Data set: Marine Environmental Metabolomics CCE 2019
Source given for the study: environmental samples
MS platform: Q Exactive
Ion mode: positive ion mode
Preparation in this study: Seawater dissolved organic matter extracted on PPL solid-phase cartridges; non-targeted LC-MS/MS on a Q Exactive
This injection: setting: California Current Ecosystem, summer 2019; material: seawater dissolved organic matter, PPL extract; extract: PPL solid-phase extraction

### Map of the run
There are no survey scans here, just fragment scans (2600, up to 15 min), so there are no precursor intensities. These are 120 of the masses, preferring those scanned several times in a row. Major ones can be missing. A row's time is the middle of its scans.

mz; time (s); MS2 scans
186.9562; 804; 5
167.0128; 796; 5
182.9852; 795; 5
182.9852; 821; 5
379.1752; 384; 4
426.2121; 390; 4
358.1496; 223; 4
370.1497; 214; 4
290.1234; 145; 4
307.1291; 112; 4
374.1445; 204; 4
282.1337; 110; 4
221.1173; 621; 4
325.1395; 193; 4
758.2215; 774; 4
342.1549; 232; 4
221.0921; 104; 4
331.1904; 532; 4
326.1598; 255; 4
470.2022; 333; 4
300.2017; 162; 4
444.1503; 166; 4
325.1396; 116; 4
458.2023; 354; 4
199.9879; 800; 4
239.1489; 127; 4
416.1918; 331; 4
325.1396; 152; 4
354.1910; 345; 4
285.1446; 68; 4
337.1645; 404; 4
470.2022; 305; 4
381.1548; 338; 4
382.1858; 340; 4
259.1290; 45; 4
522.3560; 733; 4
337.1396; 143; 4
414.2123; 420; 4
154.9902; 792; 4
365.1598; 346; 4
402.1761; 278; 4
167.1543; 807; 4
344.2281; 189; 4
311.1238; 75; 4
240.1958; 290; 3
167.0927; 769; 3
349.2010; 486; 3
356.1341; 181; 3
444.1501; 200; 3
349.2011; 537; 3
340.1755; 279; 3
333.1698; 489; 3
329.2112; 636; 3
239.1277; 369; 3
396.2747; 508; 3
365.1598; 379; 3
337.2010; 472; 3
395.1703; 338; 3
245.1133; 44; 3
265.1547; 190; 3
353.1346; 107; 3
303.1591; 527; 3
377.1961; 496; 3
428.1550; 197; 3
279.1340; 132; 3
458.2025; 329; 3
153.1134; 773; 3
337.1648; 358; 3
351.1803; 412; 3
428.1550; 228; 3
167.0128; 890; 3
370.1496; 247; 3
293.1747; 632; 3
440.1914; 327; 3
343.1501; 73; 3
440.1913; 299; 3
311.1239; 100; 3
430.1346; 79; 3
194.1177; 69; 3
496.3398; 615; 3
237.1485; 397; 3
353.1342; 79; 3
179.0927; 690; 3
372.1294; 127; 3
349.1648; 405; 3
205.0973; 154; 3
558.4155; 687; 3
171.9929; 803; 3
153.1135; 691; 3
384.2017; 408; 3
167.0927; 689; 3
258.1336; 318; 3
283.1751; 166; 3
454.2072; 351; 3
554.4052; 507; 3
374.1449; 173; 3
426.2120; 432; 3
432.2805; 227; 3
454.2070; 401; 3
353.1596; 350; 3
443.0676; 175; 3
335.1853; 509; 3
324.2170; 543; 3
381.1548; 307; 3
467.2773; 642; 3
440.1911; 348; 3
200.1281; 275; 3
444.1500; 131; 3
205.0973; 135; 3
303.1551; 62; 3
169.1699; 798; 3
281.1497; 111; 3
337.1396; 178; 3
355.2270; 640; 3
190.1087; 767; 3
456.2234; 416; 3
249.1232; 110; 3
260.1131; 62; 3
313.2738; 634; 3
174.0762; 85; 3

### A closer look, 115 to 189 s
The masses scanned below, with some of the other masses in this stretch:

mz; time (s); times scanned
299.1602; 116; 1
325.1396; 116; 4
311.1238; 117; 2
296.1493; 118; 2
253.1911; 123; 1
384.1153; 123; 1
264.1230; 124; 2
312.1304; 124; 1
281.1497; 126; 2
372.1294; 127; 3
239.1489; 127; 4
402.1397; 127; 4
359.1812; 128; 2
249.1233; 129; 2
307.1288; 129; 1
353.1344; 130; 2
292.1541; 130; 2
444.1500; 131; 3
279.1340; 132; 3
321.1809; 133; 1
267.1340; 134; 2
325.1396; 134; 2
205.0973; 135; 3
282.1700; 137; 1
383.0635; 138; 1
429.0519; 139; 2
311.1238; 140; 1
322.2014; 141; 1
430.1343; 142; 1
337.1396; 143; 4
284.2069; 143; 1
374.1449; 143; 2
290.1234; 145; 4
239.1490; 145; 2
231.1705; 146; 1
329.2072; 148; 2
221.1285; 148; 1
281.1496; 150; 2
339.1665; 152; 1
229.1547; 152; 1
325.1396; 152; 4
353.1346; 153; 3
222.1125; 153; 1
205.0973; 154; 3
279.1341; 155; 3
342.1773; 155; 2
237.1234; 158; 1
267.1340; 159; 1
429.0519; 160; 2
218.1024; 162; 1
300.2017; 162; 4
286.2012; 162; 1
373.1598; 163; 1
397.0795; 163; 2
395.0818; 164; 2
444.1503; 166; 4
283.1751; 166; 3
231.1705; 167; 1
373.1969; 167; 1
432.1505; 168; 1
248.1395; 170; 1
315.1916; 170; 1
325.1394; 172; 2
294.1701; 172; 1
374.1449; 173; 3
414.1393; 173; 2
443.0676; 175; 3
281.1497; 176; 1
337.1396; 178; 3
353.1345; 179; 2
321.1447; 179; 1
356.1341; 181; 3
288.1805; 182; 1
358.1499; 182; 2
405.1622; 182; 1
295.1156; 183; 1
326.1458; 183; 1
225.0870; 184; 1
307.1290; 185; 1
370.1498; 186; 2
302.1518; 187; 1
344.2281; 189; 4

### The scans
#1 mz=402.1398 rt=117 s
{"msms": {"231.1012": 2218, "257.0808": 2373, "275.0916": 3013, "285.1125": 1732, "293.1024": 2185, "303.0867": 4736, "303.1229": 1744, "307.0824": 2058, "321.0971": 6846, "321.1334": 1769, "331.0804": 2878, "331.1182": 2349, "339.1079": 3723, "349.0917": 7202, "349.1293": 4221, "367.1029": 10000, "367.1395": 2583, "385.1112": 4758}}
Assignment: Likely formula C17H20O10 ([M+NH4]+, ion C17H24NO10+). Estimated probability 0.98.
Peak formulas, by exact mass: 367.1029 C17H19O9+; 349.0917 C17H17O8+; 339.1079 C16H19O8+; 321.0971 C16H17O7+; 307.0824 C15H15O7+; 303.0867 C16H15O6+; 293.1024 C15H17O6+; 275.0916 C15H15O5+; 257.0808 C15H13O4+; 231.1012 C14H15O3+

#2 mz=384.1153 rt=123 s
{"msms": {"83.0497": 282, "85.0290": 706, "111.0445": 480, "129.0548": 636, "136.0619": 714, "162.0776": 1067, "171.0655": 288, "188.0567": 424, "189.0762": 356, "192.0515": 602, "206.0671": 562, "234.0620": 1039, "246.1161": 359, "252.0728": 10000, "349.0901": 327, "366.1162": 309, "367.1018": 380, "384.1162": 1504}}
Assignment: Formula C14H17N5O8, ion [M+H]+. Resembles S-N6-succinyladenosine (OC(=O)C(CC(=O)O)Nc1ncnc2c1ncn2C1OC(CO)C(O)C1O) but not peak for peak; possibly an isomer. Class: Purine nucleosides.
Peak formulas, by exact mass: 384.1162 precursor; 252.0728 C9H10N5O4+; 162.0776 C7H8N5+; 136.0619 C5H6N5+; 85.0290 C4H5O2+

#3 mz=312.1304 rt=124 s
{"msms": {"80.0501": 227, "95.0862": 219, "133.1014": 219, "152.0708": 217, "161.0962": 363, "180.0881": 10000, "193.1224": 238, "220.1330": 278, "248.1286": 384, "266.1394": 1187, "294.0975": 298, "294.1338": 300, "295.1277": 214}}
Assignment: Likely formula C12H17N5O5 ([M+H]+, ion C12H18N5O5+). Estimated probability 0.78. Likely class: Purine nucleosides.
Peak formulas, by exact mass: 180.0881 C7H10N5O+

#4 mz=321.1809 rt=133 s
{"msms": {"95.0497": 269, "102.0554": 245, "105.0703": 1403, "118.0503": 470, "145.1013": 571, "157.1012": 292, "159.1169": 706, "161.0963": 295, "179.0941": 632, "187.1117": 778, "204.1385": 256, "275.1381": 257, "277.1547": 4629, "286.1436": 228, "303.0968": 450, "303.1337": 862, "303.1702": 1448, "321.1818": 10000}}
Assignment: Ion formula probably C17H25N2O4+. Estimated probability 0.88.
Peak formulas, by exact mass: 321.1818 precursor; 303.1702 C17H23N2O3+; 286.1436 C17H20NO3+; 277.1547 C15H21N2O3+; 204.1385 C13H18NO+; 187.1117 C13H15O+; 179.0941 C10H13NO2+•; 161.0963 C11H13O+; 159.1169 C12H15+; 157.1012 C12H13+; 118.0503 C4H8NO3+; 105.0703 C8H9+; 102.0554 C4H8NO2+; 95.0497 C6H7O+

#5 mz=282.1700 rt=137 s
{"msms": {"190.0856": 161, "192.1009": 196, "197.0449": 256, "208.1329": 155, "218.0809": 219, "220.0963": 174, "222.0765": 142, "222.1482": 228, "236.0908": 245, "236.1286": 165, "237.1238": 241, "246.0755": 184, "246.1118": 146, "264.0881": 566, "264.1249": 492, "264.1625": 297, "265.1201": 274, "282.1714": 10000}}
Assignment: Likely formula C15H23NO4 ([M+H]+, ion C15H24NO4+).

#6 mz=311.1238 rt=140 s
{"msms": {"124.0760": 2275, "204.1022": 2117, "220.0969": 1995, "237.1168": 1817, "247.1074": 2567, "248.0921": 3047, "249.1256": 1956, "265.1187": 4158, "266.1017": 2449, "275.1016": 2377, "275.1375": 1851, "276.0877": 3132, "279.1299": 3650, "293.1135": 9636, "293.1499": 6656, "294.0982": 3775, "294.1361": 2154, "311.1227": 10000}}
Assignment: Likely formula C14H18N2O6 ([M+H]+, ion C14H19N2O6+). Estimated probability 0.84.
Peak formulas, by exact mass: 311.1227 precursor; 294.0982 C14H16NO6+; 293.1135 C14H17N2O5+; 276.0877 C14H14NO5+; 265.1187 C13H17N2O4+; 248.0921 C13H14NO4+; 247.1074 C13H15N2O3+; 220.0969 C12H14NO3+; 204.1022 C12H14NO2+; 124.0760 C7H10NO+

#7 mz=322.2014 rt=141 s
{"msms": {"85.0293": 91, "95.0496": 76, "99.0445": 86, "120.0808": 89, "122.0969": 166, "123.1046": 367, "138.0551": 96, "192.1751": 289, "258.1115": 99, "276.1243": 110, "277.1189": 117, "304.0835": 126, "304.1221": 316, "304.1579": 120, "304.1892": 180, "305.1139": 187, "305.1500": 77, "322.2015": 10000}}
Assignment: Ion formula probably C18H28NO4+. Estimated probability 0.76.
Peak formulas, by exact mass: 322.2015 precursor; 192.1751 C13H22N+; 138.0551 C7H8NO2+; 122.0969 C8H12N+; 120.0808 C8H10N+; 99.0445 C5H7O2+; 95.0496 C6H7O+; 85.0293 C4H5O2+

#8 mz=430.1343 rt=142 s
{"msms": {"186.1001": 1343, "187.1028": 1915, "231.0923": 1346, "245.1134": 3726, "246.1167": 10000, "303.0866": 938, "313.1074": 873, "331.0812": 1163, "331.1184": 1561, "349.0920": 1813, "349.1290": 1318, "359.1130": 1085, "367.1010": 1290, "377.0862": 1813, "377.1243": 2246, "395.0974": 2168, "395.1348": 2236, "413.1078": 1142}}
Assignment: Composition C18H24NO11+; not identified further. This scan alone may not settle the call.

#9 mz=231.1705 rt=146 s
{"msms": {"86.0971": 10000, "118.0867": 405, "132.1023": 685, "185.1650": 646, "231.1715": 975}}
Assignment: [M+H]+ of C11H22N2O3; a weak lead is H-Ile-Val-OH, CCC(C)C(N)C(=O)NC(C(=O)O)C(C)C or something close to it. Estimated probability 0.51.
Peak formulas, by exact mass: 231.1715 precursor; 185.1650 C10H21N2O+; 132.1023 C6H14NO2+; 118.0867 C5H12NO2+; 86.0971 C5H12N+

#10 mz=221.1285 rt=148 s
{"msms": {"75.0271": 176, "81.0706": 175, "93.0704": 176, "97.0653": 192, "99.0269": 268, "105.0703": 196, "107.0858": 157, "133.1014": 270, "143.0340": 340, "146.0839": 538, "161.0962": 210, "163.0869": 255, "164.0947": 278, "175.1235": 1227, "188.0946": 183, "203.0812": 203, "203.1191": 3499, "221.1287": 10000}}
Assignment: Likely formula C12H16N2O2 ([M+H]+, ion C12H17N2O2+). Estimated probability 0.73.
Peak formulas, by exact mass: 221.1287 precursor; 203.1191 C12H15N2O+; 175.1235 C11H15N2+; 163.0869 C9H11N2O+; 161.0962 C11H13O+; 146.0839 C9H10N2+•; 107.0858 C8H11+; 105.0703 C8H9+; 97.0653 C6H9O+; 93.0704 C7H9+; 81.0706 C6H9+

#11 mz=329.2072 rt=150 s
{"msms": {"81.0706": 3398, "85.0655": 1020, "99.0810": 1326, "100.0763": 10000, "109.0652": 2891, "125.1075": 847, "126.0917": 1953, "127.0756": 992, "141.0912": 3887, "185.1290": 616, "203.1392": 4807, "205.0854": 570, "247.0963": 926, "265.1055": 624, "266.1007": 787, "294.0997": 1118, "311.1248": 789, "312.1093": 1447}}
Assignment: Ion formula probably C16H29N2O5+. Estimated probability 0.79.
Peak formulas, by exact mass: 203.1392 C9H19N2O3+; 185.1290 C9H17N2O2+; 141.0912 C8H13O2+; 127.0756 C7H11O2+; 126.0917 C7H12NO+; 125.1075 C7H13N2+; 109.0652 C7H9O+; 100.0763 C5H10NO+; 99.0810 C6H11O+; 85.0655 C5H9O+; 81.0706 C6H9+

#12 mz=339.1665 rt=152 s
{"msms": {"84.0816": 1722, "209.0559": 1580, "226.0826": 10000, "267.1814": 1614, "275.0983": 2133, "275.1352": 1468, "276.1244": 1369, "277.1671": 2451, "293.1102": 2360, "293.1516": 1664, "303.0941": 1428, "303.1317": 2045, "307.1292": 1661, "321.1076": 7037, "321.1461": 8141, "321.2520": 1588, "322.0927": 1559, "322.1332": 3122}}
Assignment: No formula scored well. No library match.

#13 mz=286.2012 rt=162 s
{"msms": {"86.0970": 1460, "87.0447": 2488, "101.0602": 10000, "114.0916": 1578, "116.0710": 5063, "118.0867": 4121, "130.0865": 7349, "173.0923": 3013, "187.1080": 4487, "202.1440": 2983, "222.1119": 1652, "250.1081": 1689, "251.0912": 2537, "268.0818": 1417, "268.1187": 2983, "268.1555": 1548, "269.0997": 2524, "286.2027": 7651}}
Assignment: Ion formula probably C15H28NO4+. Estimated probability 0.88.
Peak formulas, by exact mass: 286.2027 precursor; 202.1440 C10H20NO3+; 130.0865 C6H12NO2+; 118.0867 C5H12NO2+; 116.0710 C5H10NO2+; 114.0916 C6H12NO+; 101.0602 C5H9O2+; 87.0447 C4H7O2+; 86.0970 C5H12N+

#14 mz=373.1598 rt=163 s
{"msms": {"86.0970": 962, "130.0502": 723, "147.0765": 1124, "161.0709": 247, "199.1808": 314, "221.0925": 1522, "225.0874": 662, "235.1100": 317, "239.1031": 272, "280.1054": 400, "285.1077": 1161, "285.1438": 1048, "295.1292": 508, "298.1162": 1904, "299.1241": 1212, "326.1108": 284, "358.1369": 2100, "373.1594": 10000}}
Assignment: By mass alone: 161.0709 C9H9N2O+, 147.0765 C5H11N2O3+, 130.0502 C5H8NO3+, 86.0970 C5H12N+. No formula scored well. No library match.

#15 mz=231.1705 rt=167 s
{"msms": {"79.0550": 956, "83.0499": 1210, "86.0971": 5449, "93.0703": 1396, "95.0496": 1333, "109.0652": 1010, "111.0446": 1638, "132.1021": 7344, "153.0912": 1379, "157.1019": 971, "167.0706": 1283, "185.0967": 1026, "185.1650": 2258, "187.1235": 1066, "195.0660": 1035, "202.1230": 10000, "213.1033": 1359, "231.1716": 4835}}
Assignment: Likely formula C11H22N2O3 ([M+H]+, ion C11H23N2O3+). Estimated probability 0.97.
Peak formulas, by exact mass: 231.1716 precursor; 185.1650 C10H21N2O+; 153.0912 C9H13O2+; 132.1021 C6H14NO2+; 111.0446 C6H7O2+; 109.0652 C7H9O+; 95.0496 C6H7O+; 93.0703 C7H9+; 86.0971 C5H12N+; 83.0499 C5H7O+; 79.0550 C6H7+

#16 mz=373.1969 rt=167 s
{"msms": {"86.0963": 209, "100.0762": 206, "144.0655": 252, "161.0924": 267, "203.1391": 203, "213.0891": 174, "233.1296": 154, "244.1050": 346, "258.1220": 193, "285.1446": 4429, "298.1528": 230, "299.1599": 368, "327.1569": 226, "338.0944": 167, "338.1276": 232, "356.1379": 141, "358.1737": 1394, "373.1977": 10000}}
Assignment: Likely formula C17H28N2O7 ([M+H]+, ion C17H29N2O7+). Estimated probability 0.90. Likely class: Carboxylic acids and derivatives.
Peak formulas, by exact mass: 373.1977 precursor; 358.1737 C16H26N2O7+•; 299.1599 C14H23N2O5+; 285.1446 C13H21N2O5+; 203.1391 C9H19N2O3+; 161.0924 C6H13N2O3+; 144.0655 C6H10NO3+; 100.0762 C5H10NO+; 86.0963 C5H12N+

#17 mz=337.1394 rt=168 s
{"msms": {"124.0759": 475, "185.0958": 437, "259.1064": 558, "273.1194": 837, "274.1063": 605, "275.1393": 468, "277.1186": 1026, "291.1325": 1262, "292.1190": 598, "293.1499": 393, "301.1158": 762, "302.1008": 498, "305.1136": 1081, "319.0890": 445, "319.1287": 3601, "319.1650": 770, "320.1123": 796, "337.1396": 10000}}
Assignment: Ion formula probably C16H21N2O6+. Estimated probability 0.90.
Peak formulas, by exact mass: 337.1396 precursor; 319.1287 C16H19N2O5+; 305.1136 C15H17N2O5+; 293.1499 C15H21N2O4+; 292.1190 C15H18NO5+; 277.1186 C14H17N2O4+; 275.1393 C15H19N2O3+; 259.1064 C11H17NO6+•; 185.0958 C13H13O+; 124.0759 C7H10NO+

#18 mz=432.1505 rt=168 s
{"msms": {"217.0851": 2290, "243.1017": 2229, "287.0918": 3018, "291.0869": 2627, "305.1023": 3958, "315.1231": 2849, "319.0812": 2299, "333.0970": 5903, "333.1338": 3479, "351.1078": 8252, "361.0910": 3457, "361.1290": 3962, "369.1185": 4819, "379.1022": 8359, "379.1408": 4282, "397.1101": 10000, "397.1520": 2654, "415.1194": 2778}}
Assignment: Likely formula C18H22O11 ([M+NH4]+, ion C18H26NO11+). Estimated probability 0.91.
Peak formulas, by exact mass: 379.1022 C18H19O9+; 369.1185 C17H21O9+; 351.1078 C17H19O8+; 333.0970 C17H17O7+; 319.0812 C16H15O7+; 305.1023 C16H17O6+; 291.0869 C15H15O6+; 287.0918 C16H15O5+; 243.1017 C15H15O3+

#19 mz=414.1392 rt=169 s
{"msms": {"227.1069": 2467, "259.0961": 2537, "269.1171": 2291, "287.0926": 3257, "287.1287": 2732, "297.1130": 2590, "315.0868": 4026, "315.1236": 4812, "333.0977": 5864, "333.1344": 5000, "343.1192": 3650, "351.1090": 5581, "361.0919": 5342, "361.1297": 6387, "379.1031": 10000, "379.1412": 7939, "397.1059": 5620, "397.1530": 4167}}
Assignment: Likely formula C18H20O10 ([M+NH4]+, ion C18H24NO10+). Estimated probability 0.89.
Peak formulas, by exact mass: 379.1031 C18H19O9+; 361.0919 C18H17O8+; 351.1090 C17H19O8+; 333.0977 C17H17O7+; 315.0868 C17H15O6+; 287.1287 C17H19O4+; 287.0926 C16H15O5+; 269.1171 C17H17O3+; 259.0961 C15H15O4+; 227.1069 C15H15O2+

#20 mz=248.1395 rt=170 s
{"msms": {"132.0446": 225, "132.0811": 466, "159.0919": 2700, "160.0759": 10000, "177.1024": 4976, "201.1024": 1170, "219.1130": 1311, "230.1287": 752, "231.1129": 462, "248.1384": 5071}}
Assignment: [M+H]+ of C13H17N3O2; best candidate, uncertain: 3-amino-N-[2-(5-hydroxy-1H-indol-3-yl)ethyl]propanamide, NCCC(=O)NCCc1c[nH]c2ccc(O)cc12. Estimated probability 0.69. Likely class: Indoles and derivatives.
Peak formulas, by exact mass: 248.1384 precursor; 231.1129 C13H15N2O2+; 230.1287 C13H16N3O+; 219.1130 C12H15N2O2+; 201.1024 C12H13N2O+; 177.1024 C10H13N2O+; 160.0759 C10H10NO+; 159.0919 C10H11N2+; 132.0811 C9H10N+
Candidates for C13H17N3O2 [M+H]+, with the chance of each: 3-amino-N-[2-(5-hydroxy-1H-indol-3-yl)ethyl]propanamide, NCCC(=O)NCCc1c[nH]c2ccc(O)cc12 0.69; something else 0.31

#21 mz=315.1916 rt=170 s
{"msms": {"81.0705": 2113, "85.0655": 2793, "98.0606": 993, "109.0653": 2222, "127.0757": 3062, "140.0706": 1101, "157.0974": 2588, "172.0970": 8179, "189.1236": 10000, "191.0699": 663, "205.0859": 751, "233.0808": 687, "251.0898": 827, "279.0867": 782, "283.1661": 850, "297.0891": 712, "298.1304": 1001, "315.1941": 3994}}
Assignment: Ion formula probably C15H27N2O5+. The call may need more than this one scan. Estimated probability 0.80.
Peak formulas, by exact mass: 315.1941 precursor; 283.1661 C14H23N2O4+; 205.0859 C12H13O3+; 189.1236 C8H17N2O3+; 172.0970 C8H14NO3+; 157.0974 C7H13N2O2+; 140.0706 C7H10NO2+; 127.0757 C7H11O2+; 109.0653 C7H9O+; 98.0606 C5H8NO+; 85.0655 C5H9O+; 81.0705 C6H9+

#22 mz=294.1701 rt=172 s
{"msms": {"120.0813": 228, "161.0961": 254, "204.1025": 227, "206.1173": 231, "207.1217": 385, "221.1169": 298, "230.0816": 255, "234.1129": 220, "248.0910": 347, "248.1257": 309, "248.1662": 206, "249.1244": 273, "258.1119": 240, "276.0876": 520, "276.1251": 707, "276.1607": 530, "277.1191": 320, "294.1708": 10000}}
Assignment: Ion formula probably C16H24NO4+. Estimated probability 0.80.
Peak formulas, by exact mass: 294.1708 precursor; 276.1607 C16H22NO3+; 234.1129 C13H16NO3+; 221.1169 C13H17O3+; 206.1173 C12H16NO2+; 204.1025 C12H14NO2+; 161.0961 C11H13O+; 120.0813 C8H10N+

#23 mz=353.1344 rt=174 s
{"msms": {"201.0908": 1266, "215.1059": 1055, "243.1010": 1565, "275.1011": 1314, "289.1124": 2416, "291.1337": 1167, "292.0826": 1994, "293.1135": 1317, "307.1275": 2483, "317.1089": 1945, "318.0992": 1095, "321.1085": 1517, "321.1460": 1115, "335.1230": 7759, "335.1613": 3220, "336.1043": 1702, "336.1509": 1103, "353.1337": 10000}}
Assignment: Ion formula probably C16H21N2O7+.

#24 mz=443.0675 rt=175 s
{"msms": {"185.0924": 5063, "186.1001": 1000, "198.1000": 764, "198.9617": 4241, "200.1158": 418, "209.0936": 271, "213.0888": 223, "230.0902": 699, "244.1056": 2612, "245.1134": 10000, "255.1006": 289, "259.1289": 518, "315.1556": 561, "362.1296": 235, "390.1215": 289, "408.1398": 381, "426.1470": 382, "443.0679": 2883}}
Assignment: Formula candidates: C18H20ClN2O7S+, score 0.12. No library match.

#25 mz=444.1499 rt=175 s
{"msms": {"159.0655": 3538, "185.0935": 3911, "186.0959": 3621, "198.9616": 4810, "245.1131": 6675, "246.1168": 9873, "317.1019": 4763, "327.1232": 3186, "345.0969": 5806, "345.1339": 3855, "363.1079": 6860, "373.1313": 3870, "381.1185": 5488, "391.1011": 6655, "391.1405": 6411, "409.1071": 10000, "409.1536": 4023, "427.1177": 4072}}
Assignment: Composition C19H26NO11+; not identified further.

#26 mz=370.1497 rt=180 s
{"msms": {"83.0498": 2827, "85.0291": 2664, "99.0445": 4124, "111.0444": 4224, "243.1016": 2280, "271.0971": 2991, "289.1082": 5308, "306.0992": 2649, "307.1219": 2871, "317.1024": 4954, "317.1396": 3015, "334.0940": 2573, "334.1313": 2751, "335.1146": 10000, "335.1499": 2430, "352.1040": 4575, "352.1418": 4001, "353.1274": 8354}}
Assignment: By mass alone: 111.0444 C6H7O2+, 99.0445 C5H7O2+, 85.0291 C4H5O2+, 83.0498 C5H7O+. No formula scored well. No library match.

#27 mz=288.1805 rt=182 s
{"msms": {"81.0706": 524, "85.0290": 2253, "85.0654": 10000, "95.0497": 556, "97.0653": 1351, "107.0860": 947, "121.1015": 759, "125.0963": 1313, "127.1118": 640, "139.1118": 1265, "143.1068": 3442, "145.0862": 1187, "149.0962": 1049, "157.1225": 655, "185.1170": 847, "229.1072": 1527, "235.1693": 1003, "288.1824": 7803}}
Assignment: Composition C14H26NO5+; not identified further. This scan alone may not settle the call. Estimated probability 0.96.
Peak formulas, by exact mass: 288.1824 precursor; 229.1072 C11H17O5+; 185.1170 C10H17O3+; 157.1225 C9H17O2+; 149.0962 C10H13O+; 143.1068 C8H15O2+; 139.1118 C9H15O+; 127.1118 C8H15O+; 125.0963 C8H13O+; 107.0860 C8H11+; 97.0653 C6H9O+; 95.0497 C6H7O+; 85.0654 C5H9O+; 85.0290 C4H5O2+; 81.0706 C6H9+

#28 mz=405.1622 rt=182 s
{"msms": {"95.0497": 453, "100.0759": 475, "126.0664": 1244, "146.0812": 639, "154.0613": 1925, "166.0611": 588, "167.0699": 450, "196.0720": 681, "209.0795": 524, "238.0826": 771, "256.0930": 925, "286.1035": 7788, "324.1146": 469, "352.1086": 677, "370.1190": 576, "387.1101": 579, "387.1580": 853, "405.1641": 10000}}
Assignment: By mass alone: 166.0611 C7H8N3O2+, 154.0613 C6H8N3O2+, 146.0812 C6H12NO3+, 126.0664 C5H8N3O+, 100.0759 C5H10NO+, 95.0497 C6H7O+. No formula scored well. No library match.

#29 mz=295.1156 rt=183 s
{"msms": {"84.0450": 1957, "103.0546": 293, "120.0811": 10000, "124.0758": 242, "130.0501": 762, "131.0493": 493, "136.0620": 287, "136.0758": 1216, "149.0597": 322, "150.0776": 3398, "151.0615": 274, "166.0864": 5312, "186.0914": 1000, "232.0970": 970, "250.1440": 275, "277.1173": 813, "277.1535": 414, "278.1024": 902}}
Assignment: By mass alone: 150.0776 C6H8N5+, 136.0758 C8H10NO+, 130.0501 C5H8NO3+, 120.0811 C8H10N+, 84.0450 C4H6NO+. No formula scored well. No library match.

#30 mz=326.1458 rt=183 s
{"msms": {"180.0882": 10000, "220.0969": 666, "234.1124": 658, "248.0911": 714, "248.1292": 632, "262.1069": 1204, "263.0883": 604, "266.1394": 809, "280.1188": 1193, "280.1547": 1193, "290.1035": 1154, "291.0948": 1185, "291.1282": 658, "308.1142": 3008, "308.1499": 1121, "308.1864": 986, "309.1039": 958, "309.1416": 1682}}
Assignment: Ion formula probably C12H24NO9+. This scan alone may not settle the call.

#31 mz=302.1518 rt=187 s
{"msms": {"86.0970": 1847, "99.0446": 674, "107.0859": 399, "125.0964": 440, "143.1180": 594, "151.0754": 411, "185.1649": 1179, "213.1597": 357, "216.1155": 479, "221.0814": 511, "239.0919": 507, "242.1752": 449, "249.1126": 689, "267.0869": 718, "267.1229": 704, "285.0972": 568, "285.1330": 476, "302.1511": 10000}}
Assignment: Reads as calcium adduct ion (CaC12H26N2O4+). Estimated probability 0.54.

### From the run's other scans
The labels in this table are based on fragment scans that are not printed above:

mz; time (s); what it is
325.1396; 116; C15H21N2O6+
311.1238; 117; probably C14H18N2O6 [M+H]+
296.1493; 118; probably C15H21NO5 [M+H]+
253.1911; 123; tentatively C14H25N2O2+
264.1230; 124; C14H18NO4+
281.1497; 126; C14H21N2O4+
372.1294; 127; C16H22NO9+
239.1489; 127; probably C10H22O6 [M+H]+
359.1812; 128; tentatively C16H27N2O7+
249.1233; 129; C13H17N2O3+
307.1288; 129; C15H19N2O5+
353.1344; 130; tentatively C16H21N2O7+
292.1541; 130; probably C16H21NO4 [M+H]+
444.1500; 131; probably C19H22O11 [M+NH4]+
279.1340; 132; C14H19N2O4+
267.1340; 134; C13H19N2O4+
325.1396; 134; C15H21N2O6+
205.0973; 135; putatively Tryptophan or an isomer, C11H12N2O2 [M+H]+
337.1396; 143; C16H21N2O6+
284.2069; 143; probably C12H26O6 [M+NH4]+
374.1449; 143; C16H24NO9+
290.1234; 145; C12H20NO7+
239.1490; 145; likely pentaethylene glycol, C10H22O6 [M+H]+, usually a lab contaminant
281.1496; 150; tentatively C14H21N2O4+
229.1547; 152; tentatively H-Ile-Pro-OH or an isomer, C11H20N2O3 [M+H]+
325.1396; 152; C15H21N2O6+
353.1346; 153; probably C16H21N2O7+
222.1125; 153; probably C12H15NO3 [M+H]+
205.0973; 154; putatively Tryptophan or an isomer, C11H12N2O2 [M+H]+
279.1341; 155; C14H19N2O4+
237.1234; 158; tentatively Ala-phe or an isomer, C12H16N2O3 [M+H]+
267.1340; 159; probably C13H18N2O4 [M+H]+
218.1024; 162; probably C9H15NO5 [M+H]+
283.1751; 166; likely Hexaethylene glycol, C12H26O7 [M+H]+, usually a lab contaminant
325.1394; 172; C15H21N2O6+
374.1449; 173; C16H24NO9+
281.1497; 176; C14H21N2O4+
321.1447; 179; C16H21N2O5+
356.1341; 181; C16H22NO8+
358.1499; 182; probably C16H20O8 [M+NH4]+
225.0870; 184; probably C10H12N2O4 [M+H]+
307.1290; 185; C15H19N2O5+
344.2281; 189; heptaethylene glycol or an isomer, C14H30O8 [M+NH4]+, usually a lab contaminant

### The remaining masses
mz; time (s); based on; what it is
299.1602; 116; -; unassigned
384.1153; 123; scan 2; tentatively S-N6-succinyladenosine or an isomer, C14H17N5O8 [M+H]+
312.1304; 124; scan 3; probably C12H17N5O5 [M+H]+
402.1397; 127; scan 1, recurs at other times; probably C17H20O10 [M+NH4]+ (perhaps background, or a peak's tail)
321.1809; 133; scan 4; tentatively C17H25N2O4+
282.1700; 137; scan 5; probably C15H23NO4 [M+H]+
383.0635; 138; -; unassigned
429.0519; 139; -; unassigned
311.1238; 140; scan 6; probably C14H18N2O6 [M+H]+
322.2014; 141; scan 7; tentatively C18H28NO4+
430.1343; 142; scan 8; probably C18H24NO11+
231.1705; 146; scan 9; tentatively H-Ile-Val-OH or an isomer, C11H22N2O3 [M+H]+
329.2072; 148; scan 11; tentatively C16H29N2O5+
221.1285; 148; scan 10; probably C12H16N2O2 [M+H]+
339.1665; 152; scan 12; unassigned
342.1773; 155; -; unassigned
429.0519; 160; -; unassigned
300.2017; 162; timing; probably [M+NH4]+ of the molecule that gives 283.1751 (likely Hexaethylene glycol), usually a lab contaminant
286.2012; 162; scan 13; tentatively C15H28NO4+
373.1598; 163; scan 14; unassigned
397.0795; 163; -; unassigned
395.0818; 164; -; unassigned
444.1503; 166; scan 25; probably C19H26NO11+
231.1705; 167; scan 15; probably C11H22N2O3 [M+H]+
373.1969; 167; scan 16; probably C17H28N2O7 [M+H]+
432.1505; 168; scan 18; probably C18H22O11 [M+NH4]+
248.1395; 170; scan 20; tentatively 3-amino-N-[2-(5-hydroxy-1H-indol-3-yl)ethyl]propanamide, C13H17N3O2 [M+H]+
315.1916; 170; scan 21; tentatively C15H27N2O5+
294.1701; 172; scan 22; tentatively C16H24NO4+
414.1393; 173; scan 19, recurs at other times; probably C18H20O10 [M+NH4]+ (perhaps background, or a peak's tail)
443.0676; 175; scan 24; unassigned
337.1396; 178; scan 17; tentatively C16H21N2O6+
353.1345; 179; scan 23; tentatively C16H21N2O7+
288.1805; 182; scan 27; probably C14H26NO5+
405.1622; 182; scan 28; unassigned
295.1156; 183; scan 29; unassigned
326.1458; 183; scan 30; tentatively C12H24NO9+
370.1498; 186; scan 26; unassigned
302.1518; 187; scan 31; probably a calcium adduct ion

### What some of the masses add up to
- At 166 s, 2 masses probably come from one molecule, likely Hexaethylene glycol (C12H26O7), usually a lab contaminant: 283.1751 [M+H]+ and 300.2017 [M+NH4]+.